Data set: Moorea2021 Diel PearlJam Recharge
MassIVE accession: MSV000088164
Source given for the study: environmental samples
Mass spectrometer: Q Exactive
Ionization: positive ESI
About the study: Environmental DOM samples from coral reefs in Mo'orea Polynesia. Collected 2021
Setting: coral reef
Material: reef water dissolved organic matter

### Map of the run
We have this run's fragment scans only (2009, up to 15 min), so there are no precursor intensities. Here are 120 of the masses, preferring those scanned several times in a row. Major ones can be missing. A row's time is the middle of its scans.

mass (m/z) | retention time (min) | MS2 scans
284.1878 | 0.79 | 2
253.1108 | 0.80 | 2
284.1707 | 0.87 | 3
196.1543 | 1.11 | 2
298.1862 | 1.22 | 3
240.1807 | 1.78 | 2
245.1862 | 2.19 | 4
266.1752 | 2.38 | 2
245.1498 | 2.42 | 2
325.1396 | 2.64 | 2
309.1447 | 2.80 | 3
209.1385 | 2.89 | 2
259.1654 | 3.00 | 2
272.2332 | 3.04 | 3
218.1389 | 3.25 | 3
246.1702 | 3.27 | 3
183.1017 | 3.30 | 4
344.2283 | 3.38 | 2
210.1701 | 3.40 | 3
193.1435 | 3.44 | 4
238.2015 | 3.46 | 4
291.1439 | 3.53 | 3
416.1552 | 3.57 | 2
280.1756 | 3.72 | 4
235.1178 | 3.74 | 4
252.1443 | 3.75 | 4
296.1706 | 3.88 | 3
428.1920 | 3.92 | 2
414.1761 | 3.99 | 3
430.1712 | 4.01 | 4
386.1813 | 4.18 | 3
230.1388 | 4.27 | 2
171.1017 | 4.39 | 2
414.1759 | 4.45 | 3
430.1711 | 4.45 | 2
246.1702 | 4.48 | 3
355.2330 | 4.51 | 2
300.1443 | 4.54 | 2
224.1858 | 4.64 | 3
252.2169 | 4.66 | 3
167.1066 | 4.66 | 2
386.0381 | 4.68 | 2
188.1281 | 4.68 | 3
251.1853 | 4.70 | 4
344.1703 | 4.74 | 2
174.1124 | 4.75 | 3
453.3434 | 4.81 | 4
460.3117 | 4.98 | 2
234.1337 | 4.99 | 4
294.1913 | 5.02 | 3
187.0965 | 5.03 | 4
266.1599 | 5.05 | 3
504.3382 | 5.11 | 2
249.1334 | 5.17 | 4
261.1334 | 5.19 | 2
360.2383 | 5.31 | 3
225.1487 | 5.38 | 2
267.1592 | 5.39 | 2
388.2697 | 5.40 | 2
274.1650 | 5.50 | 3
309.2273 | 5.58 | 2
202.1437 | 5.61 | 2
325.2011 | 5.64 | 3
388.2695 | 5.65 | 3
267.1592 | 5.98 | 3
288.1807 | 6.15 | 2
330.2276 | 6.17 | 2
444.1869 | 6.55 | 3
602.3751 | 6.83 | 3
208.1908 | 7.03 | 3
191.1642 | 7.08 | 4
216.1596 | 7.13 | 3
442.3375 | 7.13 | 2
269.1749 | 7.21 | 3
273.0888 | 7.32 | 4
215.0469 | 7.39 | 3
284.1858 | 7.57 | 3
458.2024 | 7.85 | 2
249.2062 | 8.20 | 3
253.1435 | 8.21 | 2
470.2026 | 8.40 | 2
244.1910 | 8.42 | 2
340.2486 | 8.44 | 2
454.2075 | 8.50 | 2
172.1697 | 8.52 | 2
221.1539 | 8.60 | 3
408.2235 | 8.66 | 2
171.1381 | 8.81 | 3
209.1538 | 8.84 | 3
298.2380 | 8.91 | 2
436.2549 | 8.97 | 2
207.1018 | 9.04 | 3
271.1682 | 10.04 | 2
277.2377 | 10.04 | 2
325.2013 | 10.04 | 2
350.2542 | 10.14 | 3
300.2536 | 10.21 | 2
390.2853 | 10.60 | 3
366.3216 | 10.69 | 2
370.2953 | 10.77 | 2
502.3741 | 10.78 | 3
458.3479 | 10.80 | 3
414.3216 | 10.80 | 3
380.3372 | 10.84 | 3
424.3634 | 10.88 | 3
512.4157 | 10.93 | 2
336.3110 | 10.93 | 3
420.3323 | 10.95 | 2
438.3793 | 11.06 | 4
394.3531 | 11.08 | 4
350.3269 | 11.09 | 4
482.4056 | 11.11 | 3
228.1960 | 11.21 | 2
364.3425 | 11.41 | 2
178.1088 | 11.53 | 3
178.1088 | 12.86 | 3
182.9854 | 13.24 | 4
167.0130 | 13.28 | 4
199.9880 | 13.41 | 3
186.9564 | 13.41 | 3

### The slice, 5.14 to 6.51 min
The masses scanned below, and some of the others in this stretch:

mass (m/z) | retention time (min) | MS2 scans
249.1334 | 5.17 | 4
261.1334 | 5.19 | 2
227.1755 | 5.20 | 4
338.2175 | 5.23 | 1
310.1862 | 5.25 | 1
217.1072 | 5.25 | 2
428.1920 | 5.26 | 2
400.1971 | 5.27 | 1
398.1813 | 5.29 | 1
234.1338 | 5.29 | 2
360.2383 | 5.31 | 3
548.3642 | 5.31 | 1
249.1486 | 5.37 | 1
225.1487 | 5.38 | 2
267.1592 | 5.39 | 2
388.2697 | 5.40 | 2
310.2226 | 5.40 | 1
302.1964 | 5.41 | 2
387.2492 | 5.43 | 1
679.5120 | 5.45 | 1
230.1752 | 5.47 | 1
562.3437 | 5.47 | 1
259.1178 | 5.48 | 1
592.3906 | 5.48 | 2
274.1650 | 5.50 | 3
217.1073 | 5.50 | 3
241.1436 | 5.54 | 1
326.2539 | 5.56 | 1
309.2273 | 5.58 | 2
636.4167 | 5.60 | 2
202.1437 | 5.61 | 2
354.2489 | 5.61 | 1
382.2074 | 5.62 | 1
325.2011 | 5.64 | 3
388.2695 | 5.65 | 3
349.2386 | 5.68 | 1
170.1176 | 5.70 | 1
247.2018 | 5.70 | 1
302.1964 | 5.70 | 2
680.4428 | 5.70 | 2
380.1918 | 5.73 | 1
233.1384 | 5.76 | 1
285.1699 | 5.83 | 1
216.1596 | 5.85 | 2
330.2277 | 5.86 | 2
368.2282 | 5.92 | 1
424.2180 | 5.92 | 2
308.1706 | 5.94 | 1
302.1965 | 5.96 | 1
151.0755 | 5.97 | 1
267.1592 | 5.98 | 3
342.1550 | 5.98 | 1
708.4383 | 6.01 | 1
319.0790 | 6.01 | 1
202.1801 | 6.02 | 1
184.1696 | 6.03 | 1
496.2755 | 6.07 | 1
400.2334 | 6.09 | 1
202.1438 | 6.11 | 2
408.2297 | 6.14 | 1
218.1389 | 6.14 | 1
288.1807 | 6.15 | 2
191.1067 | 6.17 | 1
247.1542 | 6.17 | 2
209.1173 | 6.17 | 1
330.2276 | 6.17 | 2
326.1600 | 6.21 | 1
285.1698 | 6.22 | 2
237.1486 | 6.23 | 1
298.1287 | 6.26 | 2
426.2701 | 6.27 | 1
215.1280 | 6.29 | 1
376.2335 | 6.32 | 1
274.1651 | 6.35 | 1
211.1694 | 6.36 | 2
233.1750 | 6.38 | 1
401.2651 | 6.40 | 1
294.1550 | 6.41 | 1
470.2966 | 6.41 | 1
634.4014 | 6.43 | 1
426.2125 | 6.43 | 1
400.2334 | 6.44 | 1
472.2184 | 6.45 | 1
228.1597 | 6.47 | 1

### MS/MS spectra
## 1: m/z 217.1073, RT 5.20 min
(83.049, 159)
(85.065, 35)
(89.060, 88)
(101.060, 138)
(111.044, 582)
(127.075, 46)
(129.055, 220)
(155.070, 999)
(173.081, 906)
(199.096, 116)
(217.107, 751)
The ion is C10H17O5+. May be an in-source fragment.
Peak assignments: 217.107 = C10H17O5+ precursor; 199.096 = C10H15O4+ (H2O lost); 173.081 = C8H13O4+ (C2H4O lost); 155.070 = C8H11O3+ (C2H6O2 lost); 129.055 = C6H9O3+ (C4H8O2 lost); 127.075 = C7H11O2+ (C3H6O3 lost); 111.044 = C6H7O2+ (C4H10O3 lost); 101.060 = C5H9O2+ (C5H8O3 lost); 89.060 = C4H9O2+ (C6H8O3 lost); 83.049 = C5H7O+ (C5H10O4 lost)

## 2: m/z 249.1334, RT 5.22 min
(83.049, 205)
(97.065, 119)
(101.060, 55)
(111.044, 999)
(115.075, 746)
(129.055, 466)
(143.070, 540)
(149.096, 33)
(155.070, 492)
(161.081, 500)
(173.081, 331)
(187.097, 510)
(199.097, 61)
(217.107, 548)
The ion is C11H21O6+.
Peak assignments: 217.107 = C10H17O5+ (CH4O lost); 199.097 = C10H15O4+; 187.097 = C9H15O4+ (C2H6O2 lost); 173.081 = C8H13O4+ (C3H8O2 lost); 161.081 = C7H13O4+ (C4H8O2 lost); 155.070 = C8H11O3+; 143.070 = C7H11O3+ (C4H10O3 lost); 129.055 = C6H9O3+ (C5H12O3 lost); 115.075 = C6H11O2+ (C5H10O4 lost); 111.044 = C6H7O2+; 101.060 = C5H9O2+ (C6H12O4 lost); 97.065 = C6H9O+ (C5H12O5 lost); 83.049 = C5H7O+ (C6H14O5 lost)

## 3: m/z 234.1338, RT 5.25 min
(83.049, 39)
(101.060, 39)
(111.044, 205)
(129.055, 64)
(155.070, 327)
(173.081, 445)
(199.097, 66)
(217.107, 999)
The ion is C10H20NO5+.
Peak assignments: 217.107 = C10H17O5+ (NH3 lost); 199.097 = C10H15O4+ (H2O + NH3 lost); 173.081 = C8H13O4+ (C2H7NO lost); 155.070 = C8H11O3+; 129.055 = C6H9O3+ (C4H11NO2 lost); 111.044 = C6H7O2+

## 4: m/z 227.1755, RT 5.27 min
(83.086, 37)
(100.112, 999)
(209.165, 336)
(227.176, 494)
The ion is C12H23N2O2+.
Peak assignments: 227.176 = C12H23N2O2+ precursor; 209.165 = C12H21N2O+ (H2O lost); 100.112 = C6H14N+ (C6H9NO2 lost)

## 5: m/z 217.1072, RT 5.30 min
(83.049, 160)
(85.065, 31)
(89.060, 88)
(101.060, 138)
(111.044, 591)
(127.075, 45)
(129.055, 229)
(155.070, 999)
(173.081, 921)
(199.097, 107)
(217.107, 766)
The ion is C10H17O5+.
Peak assignments: 217.107 = C10H17O5+ precursor; 199.097 = C10H15O4+ (H2O lost); 173.081 = C8H13O4+ (C2H4O lost); 155.070 = C8H11O3+ (C2H6O2 lost); 129.055 = C6H9O3+ (C4H8O2 lost); 127.075 = C7H11O2+ (C3H6O3 lost); 111.044 = C6H7O2+ (C4H10O3 lost); 101.060 = C5H9O2+ (C5H8O3 lost); 89.060 = C4H9O2+ (C6H8O3 lost); 83.049 = C5H7O+ (C5H10O4 lost)

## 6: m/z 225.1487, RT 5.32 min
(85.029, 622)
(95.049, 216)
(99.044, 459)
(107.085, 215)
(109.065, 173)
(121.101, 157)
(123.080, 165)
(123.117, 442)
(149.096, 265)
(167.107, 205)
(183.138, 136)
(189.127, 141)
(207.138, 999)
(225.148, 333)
The ion is C13H21O3+.
Peak assignments: 225.148 = C13H21O3+ precursor; 207.138 = C13H19O2+ (H2O lost); 189.127 = C13H17O+ (2 H2O lost); 183.138 = C11H19O2+ (C2H2O lost); 167.107 = C10H15O2+ (C3H6O lost); 149.096 = C10H13O+ (C3H8O2 lost); 123.117 = C9H15+ (C4H6O3 lost); 123.080 = C8H11O+ (C5H10O2 lost); 121.101 = C9H13+ (C4H8O3 lost); 109.065 = C7H9O+ (C6H12O2 lost); 107.085 = C8H11+ (C5H10O3 lost); 99.044 = C5H7O2+ (C8H14O lost); 95.049 = C6H7O+ (C7H14O2 lost); 85.029 = C4H5O2+ (C9H16O lost)

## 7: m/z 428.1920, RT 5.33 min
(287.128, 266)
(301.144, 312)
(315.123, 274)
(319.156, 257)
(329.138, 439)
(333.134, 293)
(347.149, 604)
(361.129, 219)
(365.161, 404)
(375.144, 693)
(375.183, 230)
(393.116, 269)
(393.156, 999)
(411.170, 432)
Ion C20H30NO9+, likely [M+NH4]+ of C20H26O9; structure open.
Peak assignments: 393.156 = C20H25O8+ (H2O + NH3 lost); 375.144 = C20H23O7+ (2 H2O + NH3 lost); 365.161 = C19H25O7+ (CH5NO2 lost); 361.129 = C19H21O7+; 347.149 = C19H23O6+; 333.134 = C18H21O6+; 329.138 = C19H21O5+; 319.156 = C18H23O5+ (C2H7NO4 lost); 315.123 = C18H19O5+; 301.144 = C18H21O4+; 287.128 = C17H19O4+

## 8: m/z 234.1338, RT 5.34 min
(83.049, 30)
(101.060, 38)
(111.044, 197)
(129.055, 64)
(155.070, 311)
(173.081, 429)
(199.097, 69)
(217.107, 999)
The ion is C10H20NO5+.
Peak assignments: 217.107 = C10H17O5+ (NH3 lost); 199.097 = C10H15O4+ (H2O + NH3 lost); 173.081 = C8H13O4+ (C2H7NO lost); 155.070 = C8H11O3+; 129.055 = C6H9O3+ (C4H11NO2 lost); 111.044 = C6H7O2+

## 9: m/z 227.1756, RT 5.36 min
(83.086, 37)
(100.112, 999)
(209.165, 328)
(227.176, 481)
The ion is C12H23N2O2+.
Peak assignments: 227.176 = C12H23N2O2+ precursor; 209.165 = C12H21N2O+ (H2O lost); 100.112 = C6H14N+ (C6H9NO2 lost)

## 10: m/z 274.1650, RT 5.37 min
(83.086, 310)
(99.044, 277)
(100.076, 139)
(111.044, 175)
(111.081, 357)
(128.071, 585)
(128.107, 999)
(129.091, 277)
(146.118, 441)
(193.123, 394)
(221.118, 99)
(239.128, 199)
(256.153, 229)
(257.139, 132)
The ion is C13H24NO5+.
Peak assignments: 257.139 = C13H21O5+ (NH3 lost); 239.128 = C13H19O4+ (H2O + NH3 lost); 221.118 = C13H17O3+ (2 H2O + NH3 lost); 193.123 = C12H17O2+; 146.118 = C7H16NO2+ (C6H8O3 lost); 129.091 = C7H13O2+ (C6H11NO3 lost); 128.107 = C7H14NO+ (C6H10O4 lost); 128.071 = C6H10NO2+ (C7H14O3 lost); 111.081 = C7H11O+ (C6H13NO4 lost); 111.044 = C6H7O2+ (C7H17NO3 lost); 100.076 = C5H10NO+ (C8H14O4 lost); 99.044 = C5H7O2+ (C8H17NO3 lost); 83.086 = C6H11+ (C7H13NO5 lost)

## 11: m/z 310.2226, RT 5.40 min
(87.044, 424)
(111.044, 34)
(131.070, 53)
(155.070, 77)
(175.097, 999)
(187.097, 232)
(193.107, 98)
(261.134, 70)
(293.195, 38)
Ion C14H32NO6+, likely [M+NH4]+ of C14H28O6; structure open. Some main peaks are unassigned, so the spectrum may be mixed.

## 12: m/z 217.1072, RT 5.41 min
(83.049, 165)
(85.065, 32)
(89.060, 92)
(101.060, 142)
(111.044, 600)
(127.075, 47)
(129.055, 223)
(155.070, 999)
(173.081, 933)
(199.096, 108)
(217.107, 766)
The ion is C10H17O5+.
Peak assignments: 217.107 = C10H17O5+ precursor; 199.096 = C10H15O4+ (H2O lost); 173.081 = C8H13O4+ (C2H4O lost); 155.070 = C8H11O3+ (C2H6O2 lost); 129.055 = C6H9O3+ (C4H8O2 lost); 127.075 = C7H11O2+ (C3H6O3 lost); 111.044 = C6H7O2+ (C4H10O3 lost); 101.060 = C5H9O2+ (C5H8O3 lost); 89.060 = C4H9O2+ (C6H8O3 lost); 83.049 = C5H7O+ (C5H10O4 lost)

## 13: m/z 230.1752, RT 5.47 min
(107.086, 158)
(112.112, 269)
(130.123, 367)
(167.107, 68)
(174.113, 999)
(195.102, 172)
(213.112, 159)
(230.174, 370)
[M+H]+ of C12H23NO3, probably Icaridin, CCC(C)OC(=O)N1CCCCC1CCO.
Ranked candidates for C12H23NO3 [M+H]+: 80% Icaridin, CCC(C)OC(=O)N1CCCCC1CCO; 20% something else
Peak assignments: 230.174 = C12H24NO3+ precursor; 174.113 = C8H16NO3+ from *OC(=O)N1CCCCC1CCO; 167.107 = C10H15O2+; 130.123 = C7H16NO+ from *N1CCCCC1CCO; 112.112 = C7H14N+ (C5H10O3 lost); 107.086 = C8H11+

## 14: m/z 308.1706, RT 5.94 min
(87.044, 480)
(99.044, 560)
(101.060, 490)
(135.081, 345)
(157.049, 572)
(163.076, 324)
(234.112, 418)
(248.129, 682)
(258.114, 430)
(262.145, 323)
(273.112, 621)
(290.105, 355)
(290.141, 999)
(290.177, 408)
The ion is C13H26NO7+. This scan alone may not settle the call.

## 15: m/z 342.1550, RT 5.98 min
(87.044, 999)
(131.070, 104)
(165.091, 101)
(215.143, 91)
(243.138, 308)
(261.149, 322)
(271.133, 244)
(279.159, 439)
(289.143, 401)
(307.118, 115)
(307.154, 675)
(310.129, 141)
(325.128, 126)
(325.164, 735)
Ion C16H24NO7+, likely [M+NH4]+ of C16H20O7; structure open.

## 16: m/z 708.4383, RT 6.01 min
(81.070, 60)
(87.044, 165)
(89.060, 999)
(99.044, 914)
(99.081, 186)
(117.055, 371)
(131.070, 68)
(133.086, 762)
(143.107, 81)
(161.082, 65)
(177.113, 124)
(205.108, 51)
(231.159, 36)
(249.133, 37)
Ion C31H66NO16+, likely [M+NH4]+ of C31H62O16; structure open.
Peak assignments: 177.113 = C8H17O4+; 161.082 = C7H13O4+; 143.107 = C8H15O2+; 133.086 = C6H13O3+; 131.070 = C6H11O3+; 117.055 = C5H9O3+; 99.081 = C6H11O+; 99.044 = C5H7O2+; 89.060 = C4H9O2+; 87.044 = C4H7O2+; 81.070 = C6H9+

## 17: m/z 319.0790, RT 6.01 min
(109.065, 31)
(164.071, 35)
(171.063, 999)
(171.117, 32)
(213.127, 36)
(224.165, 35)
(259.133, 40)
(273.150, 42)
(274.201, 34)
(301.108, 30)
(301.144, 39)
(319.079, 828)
Ion formula probably C14H16NaO7+.
Peak assignments: 319.079 = C14H16NaO7+ precursor; 171.063 = C6H12NaO4+ (C8H4O3 lost)

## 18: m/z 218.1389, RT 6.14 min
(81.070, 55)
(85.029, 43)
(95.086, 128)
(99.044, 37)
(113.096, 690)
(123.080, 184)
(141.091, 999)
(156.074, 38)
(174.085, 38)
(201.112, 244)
The ion is C10H20NO4+.
Peak assignments: 201.112 = C10H17O4+ (NH3 lost); 141.091 = C8H13O2+ (C2H7NO2 lost); 123.080 = C8H11O+; 113.096 = C7H13O+ (C3H7NO3 lost); 95.086 = C7H11+ (C3H9NO4 lost); 85.029 = C4H5O2+ (C6H15NO2 lost); 81.070 = C6H9+ (C4H11NO4 lost)

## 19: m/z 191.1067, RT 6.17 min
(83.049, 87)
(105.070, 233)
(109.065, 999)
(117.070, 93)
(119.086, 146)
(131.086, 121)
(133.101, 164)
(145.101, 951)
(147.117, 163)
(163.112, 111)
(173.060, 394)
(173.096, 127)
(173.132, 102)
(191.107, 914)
The ion is C12H15O2+.
Peak assignments: 191.107 = C12H15O2+ precursor; 173.096 = C12H13O+ (H2O lost); 163.112 = C11H15O+ (CO lost); 147.117 = C11H15+ (CO2 lost); 145.101 = C11H13+ (CH2O2 lost); 133.101 = C10H13+ (C2H2O2 lost); 131.086 = C10H11+ (C2H4O2 lost); 119.086 = C9H11+ (C3H4O2 lost); 117.070 = C9H9+ (C3H6O2 lost); 109.065 = C7H9O+ (C5H6O lost); 105.070 = C8H9+ (C4H6O2 lost); 83.049 = C5H7O+ (C7H8O lost)

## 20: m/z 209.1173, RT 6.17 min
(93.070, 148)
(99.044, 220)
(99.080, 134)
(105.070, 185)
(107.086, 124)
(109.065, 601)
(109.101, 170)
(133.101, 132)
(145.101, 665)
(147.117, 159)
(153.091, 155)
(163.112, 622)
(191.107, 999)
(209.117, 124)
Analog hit: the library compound | CC(C(=O)O)=C1CCC2(C)CCC(=O)C(C)C2C1=O | [M+H]+ | delta -56.0262 | -C3H4O. So [M+H]+ of C12H16O3. Treat the relationship as a lead only.
Peak assignments: 209.117 = C12H17O3+ precursor; 191.107 = C12H15O2+ (H2O lost); 163.112 = C11H15O+ (CH2O2 lost); 147.117 = C11H15+ (CH2O3 lost); 145.101 = C11H13+ (CH2O2 + H2O lost); 133.101 = C10H13+ (C2H4O3 lost); 109.065 = C7H9O+ (C5H8O2 lost); 107.086 = C8H11+ (C4H6O3 lost); 105.070 = C8H9+ (C4H8O3 lost); 93.070 = C7H9+ (C5H8O3 lost)

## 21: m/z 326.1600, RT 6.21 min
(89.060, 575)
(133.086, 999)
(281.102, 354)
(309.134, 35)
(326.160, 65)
The ion is C16H24NO6+.
Peak assignments: 326.160 = C16H24NO6+ precursor; 281.102 = C14H17O6+ (C2H7N lost); 133.086 = C6H13O3+ (C10H11NO3 lost); 89.060 = C4H9O2+

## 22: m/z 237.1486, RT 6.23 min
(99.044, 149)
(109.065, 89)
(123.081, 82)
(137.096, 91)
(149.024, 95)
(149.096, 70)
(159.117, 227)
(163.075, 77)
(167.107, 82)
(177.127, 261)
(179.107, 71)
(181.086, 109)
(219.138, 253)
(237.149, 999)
Ion C14H21O3+, likely [M+H]+ of C14H20O3; structure open.
Peak assignments: 237.149 = C14H21O3+ precursor; 219.138 = C14H19O2+ (H2O lost); 181.086 = C10H13O3+ (C4H8 lost); 179.107 = C11H15O2+ (C3H6O lost); 177.127 = C12H17O+ (C2H4O2 lost); 167.107 = C10H15O2+ (C4H6O lost); 163.075 = C10H11O2+ (C4H10O lost); 159.117 = C12H15+ (C2H6O3 lost); 149.096 = C10H13O+ (C4H8O2 lost); 137.096 = C9H13O+ (C5H8O2 lost); 123.081 = C8H11O+ (C6H10O2 lost); 109.065 = C7H9O+ (C7H12O2 lost); 99.044 = C5H7O2+ (C9H14O lost)

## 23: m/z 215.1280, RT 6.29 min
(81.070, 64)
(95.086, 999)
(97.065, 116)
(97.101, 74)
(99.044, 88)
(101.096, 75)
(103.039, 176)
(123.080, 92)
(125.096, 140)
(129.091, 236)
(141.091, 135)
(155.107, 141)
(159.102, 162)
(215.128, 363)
The ion is C11H19O4+.
Peak assignments: 215.128 = C11H19O4+ precursor; 159.102 = C8H15O3+ (C3H4O lost); 155.107 = C9H15O2+ (C2H4O2 lost); 141.091 = C8H13O2+ (C3H6O2 lost); 129.091 = C7H13O2+ (C4H6O2 lost); 125.096 = C8H13O+ (C3H6O3 lost); 123.080 = C8H11O+ (C3H8O3 lost); 103.039 = C4H7O3+ (C7H12O lost); 101.096 = C6H13O+ (C5H6O3 lost); 99.044 = C5H7O2+ (C6H12O2 lost); 97.101 = C7H13+ (C4H6O4 lost); 97.065 = C6H9O+ (C5H10O3 lost); 95.086 = C7H11+ (C4H8O4 lost); 81.070 = C6H9+ (C5H10O4 lost)

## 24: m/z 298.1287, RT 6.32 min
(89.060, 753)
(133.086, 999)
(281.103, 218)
Ion C14H20NO6+, likely [M+NH4]+ of C14H16O6; structure open.
Ranked candidates for C14H16O6 [M+NH4]+: 13% O=C1OCCOCCOCCOC(=O)c2ccccc21 (in silico); 8% O=C1OCCOCCOCCOC(=O)c2cccc1c2; 4% O=C1OCCOCCOCCOC(=O)c2ccc1cc2; 75% something else
Peak assignments: 281.103 = C14H17O6+ (NH3 lost); 133.086 = C6H13O3+ (C8H7NO3 lost); 89.060 = C4H9O2+

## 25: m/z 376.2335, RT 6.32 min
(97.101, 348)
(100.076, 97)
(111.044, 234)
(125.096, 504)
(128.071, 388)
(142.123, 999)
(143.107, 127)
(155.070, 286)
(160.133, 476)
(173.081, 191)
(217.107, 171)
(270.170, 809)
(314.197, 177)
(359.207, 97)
The ion is C18H34NO7+.
Peak assignments: 359.207 = C18H31O7+ (NH3 lost); 314.197 = C16H28NO5+ (C2H6O2 lost); 270.170 = C14H24NO4+ (C4H10O3 lost); 217.107 = C10H17O5+ (C8H17NO2 lost); 173.081 = C8H13O4+; 160.133 = C8H18NO2+; 155.070 = C8H11O3+; 143.107 = C8H15O2+; 142.123 = C8H16NO+; 128.071 = C6H10NO2+; 125.096 = C8H13O+; 111.044 = C6H7O2+; 100.076 = C5H10NO+; 97.101 = C7H13+

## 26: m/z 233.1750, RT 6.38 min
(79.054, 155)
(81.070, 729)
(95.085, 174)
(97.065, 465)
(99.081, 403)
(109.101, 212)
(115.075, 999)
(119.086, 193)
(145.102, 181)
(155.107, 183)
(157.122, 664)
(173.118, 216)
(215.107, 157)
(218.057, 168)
The ion is C12H25O4+.
Peak assignments: 173.118 = C9H17O3+ (C3H8O lost); 157.122 = C9H17O2+ (C3H8O2 lost); 155.107 = C9H15O2+; 145.102 = C11H13+; 119.086 = C9H11+; 115.075 = C6H11O2+ (C6H14O2 lost); 109.101 = C8H13+; 99.081 = C6H11O+ (C6H14O3 lost); 97.065 = C6H9O+; 95.085 = C7H11+; 81.070 = C6H9+; 79.054 = C6H7+

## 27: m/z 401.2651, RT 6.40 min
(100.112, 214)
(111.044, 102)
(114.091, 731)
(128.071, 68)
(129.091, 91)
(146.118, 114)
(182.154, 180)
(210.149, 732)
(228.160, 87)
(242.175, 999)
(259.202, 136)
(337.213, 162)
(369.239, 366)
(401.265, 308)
Ion C20H37N2O6+, likely [M+H]+ of C20H36N2O6; structure open. Class: Fatty Acyls.
Ranked candidates for C20H36N2O6 [M+H]+: 24% COC(=O)CCCCC(=O)NCCCCCCNC(=O)CCCCC(=O)OC; 3% O=C(O)CCCCCC(=O)NCCCCCCNC(=O)CCCCCC(=O)O; 73% something else
Peak assignments: 401.265 = C20H37N2O6+ precursor; 369.239 = C19H33N2O5+ (CH4O lost); 337.213 = C18H29N2O4+; 259.202 = C13H27N2O3+ (C7H10O3 lost); 242.175 = C13H24NO3+ (C7H13NO3 lost); 228.160 = C12H22NO3+ (C8H15NO3 lost); 210.149 = C12H20NO2+ (C8H17NO4 lost); 182.154 = C11H20NO+; 146.118 = C7H16NO2+; 129.091 = C7H13O2+; 128.071 = C6H10NO2+; 114.091 = C6H12NO+; 111.044 = C6H7O2+; 100.112 = C6H14N+

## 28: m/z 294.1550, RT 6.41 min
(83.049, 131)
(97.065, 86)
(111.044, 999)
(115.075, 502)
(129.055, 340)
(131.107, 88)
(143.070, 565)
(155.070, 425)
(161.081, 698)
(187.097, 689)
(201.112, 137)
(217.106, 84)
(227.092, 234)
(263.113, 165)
Ion C12H24NO7+, likely [M+NH4]+ of C12H20O7; structure open.
Peak assignments: 263.113 = C11H19O7+ (CH5N lost); 227.092 = C11H15O5+; 201.112 = C10H17O4+ (C2H7NO3 lost); 187.097 = C9H15O4+ (C3H9NO3 lost); 161.081 = C7H13O4+ (C5H11NO3 lost); 155.070 = C8H11O3+; 143.070 = C7H11O3+ (C5H13NO4 lost); 131.107 = C7H15O2+ (C5H9NO5 lost); 129.055 = C6H9O3+ (C6H15NO4 lost); 115.075 = C6H11O2+ (C6H13NO5 lost); 111.044 = C6H7O2+; 97.065 = C6H9O+ (C6H15NO6 lost); 83.049 = C5H7O+

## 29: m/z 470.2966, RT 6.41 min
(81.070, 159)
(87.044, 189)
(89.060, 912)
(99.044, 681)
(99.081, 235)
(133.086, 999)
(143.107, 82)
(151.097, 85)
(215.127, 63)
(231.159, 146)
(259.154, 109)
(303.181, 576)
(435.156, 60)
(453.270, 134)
Ion C21H44NO10+, likely [M+NH4]+ of C21H40O10; structure open.
Peak assignments: 453.270 = C21H41O10+ (NH3 lost); 231.159 = C12H23O4+; 151.097 = C6H15O4+; 143.107 = C8H15O2+; 133.086 = C6H13O3+; 99.081 = C6H11O+; 99.044 = C5H7O2+; 89.060 = C4H9O2+; 87.044 = C4H7O2+; 81.070 = C6H9+

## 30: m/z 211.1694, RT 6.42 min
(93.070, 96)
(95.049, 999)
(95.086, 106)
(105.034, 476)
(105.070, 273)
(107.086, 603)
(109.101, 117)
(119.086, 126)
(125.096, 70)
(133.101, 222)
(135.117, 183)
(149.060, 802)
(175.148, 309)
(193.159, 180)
Ion C13H23O2+, likely [M+H]+ of C13H22O2; structure open.
Peak assignments: 193.159 = C13H21O+ (H2O lost); 175.148 = C13H19+ (2 H2O lost); 135.117 = C10H15+ (C3H8O2 lost); 133.101 = C10H13+; 125.096 = C8H13O+ (C5H10O lost); 109.101 = C8H13+ (C5H10O2 lost); 107.086 = C8H11+ (C5H12O2 lost); 105.070 = C8H9+; 95.086 = C7H11+ (C6H12O2 lost); 95.049 = C6H7O+ (C7H16O lost); 93.070 = C7H9+ (C6H14O2 lost)

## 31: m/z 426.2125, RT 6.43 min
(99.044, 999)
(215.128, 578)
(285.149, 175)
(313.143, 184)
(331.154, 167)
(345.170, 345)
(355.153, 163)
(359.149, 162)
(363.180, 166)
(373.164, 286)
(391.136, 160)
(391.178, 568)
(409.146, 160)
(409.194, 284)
Ion C21H32NO8+, likely [M+NH4]+ of C21H28O8; structure open.
Peak assignments: 373.164 = C21H25O6+ (2 H2O + NH3 lost); 363.180 = C20H27O6+ (CH5NO2 lost); 359.149 = C20H23O6+; 355.153 = C21H23O5+; 345.170 = C20H25O5+; 331.154 = C19H23O5+; 313.143 = C19H21O4+; 285.149 = C18H21O3+; 215.128 = C11H19O4+; 99.044 = C5H7O2+

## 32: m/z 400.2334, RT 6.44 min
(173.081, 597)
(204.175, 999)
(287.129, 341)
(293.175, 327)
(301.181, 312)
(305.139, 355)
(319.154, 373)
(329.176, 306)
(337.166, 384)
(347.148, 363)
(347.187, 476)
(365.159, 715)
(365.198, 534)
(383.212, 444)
The ion is C20H34NO7+.
Peak assignments: 365.198 = C20H29O6+ (H2O + NH3 lost); 347.187 = C20H27O5+ (2 H2O + NH3 lost); 337.166 = C18H25O6+; 329.176 = C20H25O4+; 319.154 = C18H23O5+; 305.139 = C17H21O5+; 301.181 = C19H25O3+; 293.175 = C17H25O4+ (C3H9NO3 lost); 287.129 = C17H19O4+; 204.175 = C14H22N+ (C6H12O7 lost); 173.081 = C8H13O4+

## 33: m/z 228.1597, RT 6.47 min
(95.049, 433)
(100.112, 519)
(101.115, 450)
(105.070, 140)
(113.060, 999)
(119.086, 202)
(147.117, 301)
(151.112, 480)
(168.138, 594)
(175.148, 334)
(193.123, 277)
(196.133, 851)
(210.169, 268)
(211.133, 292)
The ion is C12H22NO3+.
Peak assignments: 211.133 = C12H19O3+ (NH3 lost); 196.133 = C11H18NO2+ (CH4O lost); 193.123 = C12H17O2+ (H2O + NH3 lost); 168.138 = C10H18NO+ (C2H4O2 lost); 151.112 = C10H15O+ (C2H7NO2 lost); 147.117 = C11H15+; 119.086 = C9H11+; 113.060 = C6H9O2+ (C6H13NO lost); 105.070 = C8H9+; 100.112 = C6H14N+ (C6H8O3 lost); 95.049 = C6H7O+ (C6H15NO2 lost)

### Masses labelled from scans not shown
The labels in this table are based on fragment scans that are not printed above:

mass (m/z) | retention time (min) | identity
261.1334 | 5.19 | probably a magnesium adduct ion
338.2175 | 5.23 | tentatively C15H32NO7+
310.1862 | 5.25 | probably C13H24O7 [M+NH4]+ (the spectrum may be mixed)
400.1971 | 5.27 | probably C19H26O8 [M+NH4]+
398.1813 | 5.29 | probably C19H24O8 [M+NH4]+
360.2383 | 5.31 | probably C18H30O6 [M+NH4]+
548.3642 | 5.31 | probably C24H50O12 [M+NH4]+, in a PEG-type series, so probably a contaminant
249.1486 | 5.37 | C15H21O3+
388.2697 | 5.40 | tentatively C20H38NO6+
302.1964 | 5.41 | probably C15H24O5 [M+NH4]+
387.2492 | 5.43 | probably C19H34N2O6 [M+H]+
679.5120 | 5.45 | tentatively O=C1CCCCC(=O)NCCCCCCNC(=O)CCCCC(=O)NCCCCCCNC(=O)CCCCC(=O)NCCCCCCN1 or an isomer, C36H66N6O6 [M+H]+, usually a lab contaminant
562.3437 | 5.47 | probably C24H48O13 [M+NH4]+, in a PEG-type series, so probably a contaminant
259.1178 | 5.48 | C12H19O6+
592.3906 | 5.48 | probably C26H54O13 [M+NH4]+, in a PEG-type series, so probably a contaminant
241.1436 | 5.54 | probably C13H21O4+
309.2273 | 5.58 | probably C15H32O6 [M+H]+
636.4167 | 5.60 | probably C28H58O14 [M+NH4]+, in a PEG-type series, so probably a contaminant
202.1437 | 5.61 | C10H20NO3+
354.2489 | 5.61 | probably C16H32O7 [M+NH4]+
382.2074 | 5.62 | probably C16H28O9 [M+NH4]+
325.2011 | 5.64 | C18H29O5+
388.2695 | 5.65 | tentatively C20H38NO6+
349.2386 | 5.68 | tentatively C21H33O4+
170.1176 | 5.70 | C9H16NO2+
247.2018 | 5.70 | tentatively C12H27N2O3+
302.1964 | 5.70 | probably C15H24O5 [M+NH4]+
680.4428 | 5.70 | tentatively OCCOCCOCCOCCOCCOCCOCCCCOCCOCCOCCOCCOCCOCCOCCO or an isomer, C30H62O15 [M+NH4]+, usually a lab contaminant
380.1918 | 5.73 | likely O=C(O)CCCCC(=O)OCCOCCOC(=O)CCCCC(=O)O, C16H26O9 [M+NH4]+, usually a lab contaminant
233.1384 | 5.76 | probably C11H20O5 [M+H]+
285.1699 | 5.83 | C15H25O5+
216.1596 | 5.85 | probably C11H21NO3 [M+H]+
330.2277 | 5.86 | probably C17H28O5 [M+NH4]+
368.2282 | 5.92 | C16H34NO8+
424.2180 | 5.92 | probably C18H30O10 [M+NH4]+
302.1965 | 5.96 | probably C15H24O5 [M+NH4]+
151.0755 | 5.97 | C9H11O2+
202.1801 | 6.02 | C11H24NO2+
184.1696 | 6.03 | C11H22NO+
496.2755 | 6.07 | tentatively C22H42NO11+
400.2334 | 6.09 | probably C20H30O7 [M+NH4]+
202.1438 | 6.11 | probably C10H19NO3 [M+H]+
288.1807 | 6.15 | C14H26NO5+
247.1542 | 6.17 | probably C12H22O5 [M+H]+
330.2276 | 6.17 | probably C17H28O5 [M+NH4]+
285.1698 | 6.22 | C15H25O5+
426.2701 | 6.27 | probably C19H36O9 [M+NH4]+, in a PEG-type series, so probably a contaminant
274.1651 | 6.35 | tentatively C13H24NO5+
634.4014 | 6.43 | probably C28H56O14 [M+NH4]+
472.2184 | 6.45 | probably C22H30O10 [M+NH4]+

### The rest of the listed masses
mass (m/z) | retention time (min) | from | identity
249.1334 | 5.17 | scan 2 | C11H21O6+
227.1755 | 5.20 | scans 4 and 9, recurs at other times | C12H23N2O2+ (perhaps background, or a peak's tail)
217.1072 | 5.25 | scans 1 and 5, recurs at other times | C10H17O5+ (perhaps background, or a peak's tail)
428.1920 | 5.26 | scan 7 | probably C20H26O9 [M+NH4]+
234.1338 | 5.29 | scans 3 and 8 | C10H20NO5+
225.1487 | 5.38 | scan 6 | C13H21O3+
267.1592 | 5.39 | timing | probably [M+H-H2O]+ of the molecule that gives 302.1964 (C15H24O5)
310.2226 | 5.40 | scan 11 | probably C14H28O6 [M+NH4]+ (the spectrum may be mixed)
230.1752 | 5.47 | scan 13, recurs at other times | likely Icaridin, C12H23NO3 [M+H]+ (perhaps background, or a peak's tail)
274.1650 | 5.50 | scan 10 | C13H24NO5+
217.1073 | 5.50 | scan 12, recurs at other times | C10H17O5+ (perhaps background, or a peak's tail)
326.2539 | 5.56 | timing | probably [M+NH4]+ of the molecule that gives 309.2273 (C15H32O6)
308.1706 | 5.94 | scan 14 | probably C13H26NO7+
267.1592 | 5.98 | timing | probably [M+H-H2O]+ of the molecule that gives 302.1965 (C15H24O5)
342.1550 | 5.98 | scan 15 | probably C16H20O7 [M+NH4]+
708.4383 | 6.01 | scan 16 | probably C31H62O16 [M+NH4]+
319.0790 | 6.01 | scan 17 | tentatively C14H16NaO7+
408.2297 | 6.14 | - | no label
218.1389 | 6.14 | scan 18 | C10H20NO4+
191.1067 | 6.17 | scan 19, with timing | probably [M+H-H2O]+ of the molecule that gives 209.1173 (C12H16O3)
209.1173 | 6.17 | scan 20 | probably C12H16O3 [M+H]+
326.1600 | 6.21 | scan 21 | C16H24NO6+
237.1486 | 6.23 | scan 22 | probably C14H20O3 [M+H]+
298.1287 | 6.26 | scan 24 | probably C14H16O6 [M+NH4]+
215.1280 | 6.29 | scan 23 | C11H19O4+
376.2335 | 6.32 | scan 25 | C18H34NO7+
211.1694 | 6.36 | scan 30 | probably C13H22O2 [M+H]+
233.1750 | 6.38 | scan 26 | C12H25O4+
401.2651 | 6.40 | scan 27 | probably C20H36N2O6 [M+H]+
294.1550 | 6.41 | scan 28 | probably C12H20O7 [M+NH4]+
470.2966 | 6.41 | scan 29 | probably C21H40O10 [M+NH4]+, in a PEG-type series, so probably a contaminant
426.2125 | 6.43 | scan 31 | probably C21H28O8 [M+NH4]+
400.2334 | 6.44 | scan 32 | C20H34NO7+
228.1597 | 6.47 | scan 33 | C12H22NO3+

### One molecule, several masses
- At 5.41 min, 2 masses probably come from one molecule, C15H24O5: 302.1964 [M+NH4]+ and 267.1592 [M+H-H2O]+.
- At 5.58 min, 2 masses probably come from one molecule, C15H32O6: 309.2273 [M+H]+ and 326.2539 [M+NH4]+.
- At 5.96 min, 2 masses probably come from one molecule, C15H24O5: 302.1965 [M+NH4]+ and 267.1592 [M+H-H2O]+.
- At 6.17 min, 2 masses probably come from one molecule, C12H16O3: 209.1173 [M+H]+ and 191.1067 [M+H-H2O]+.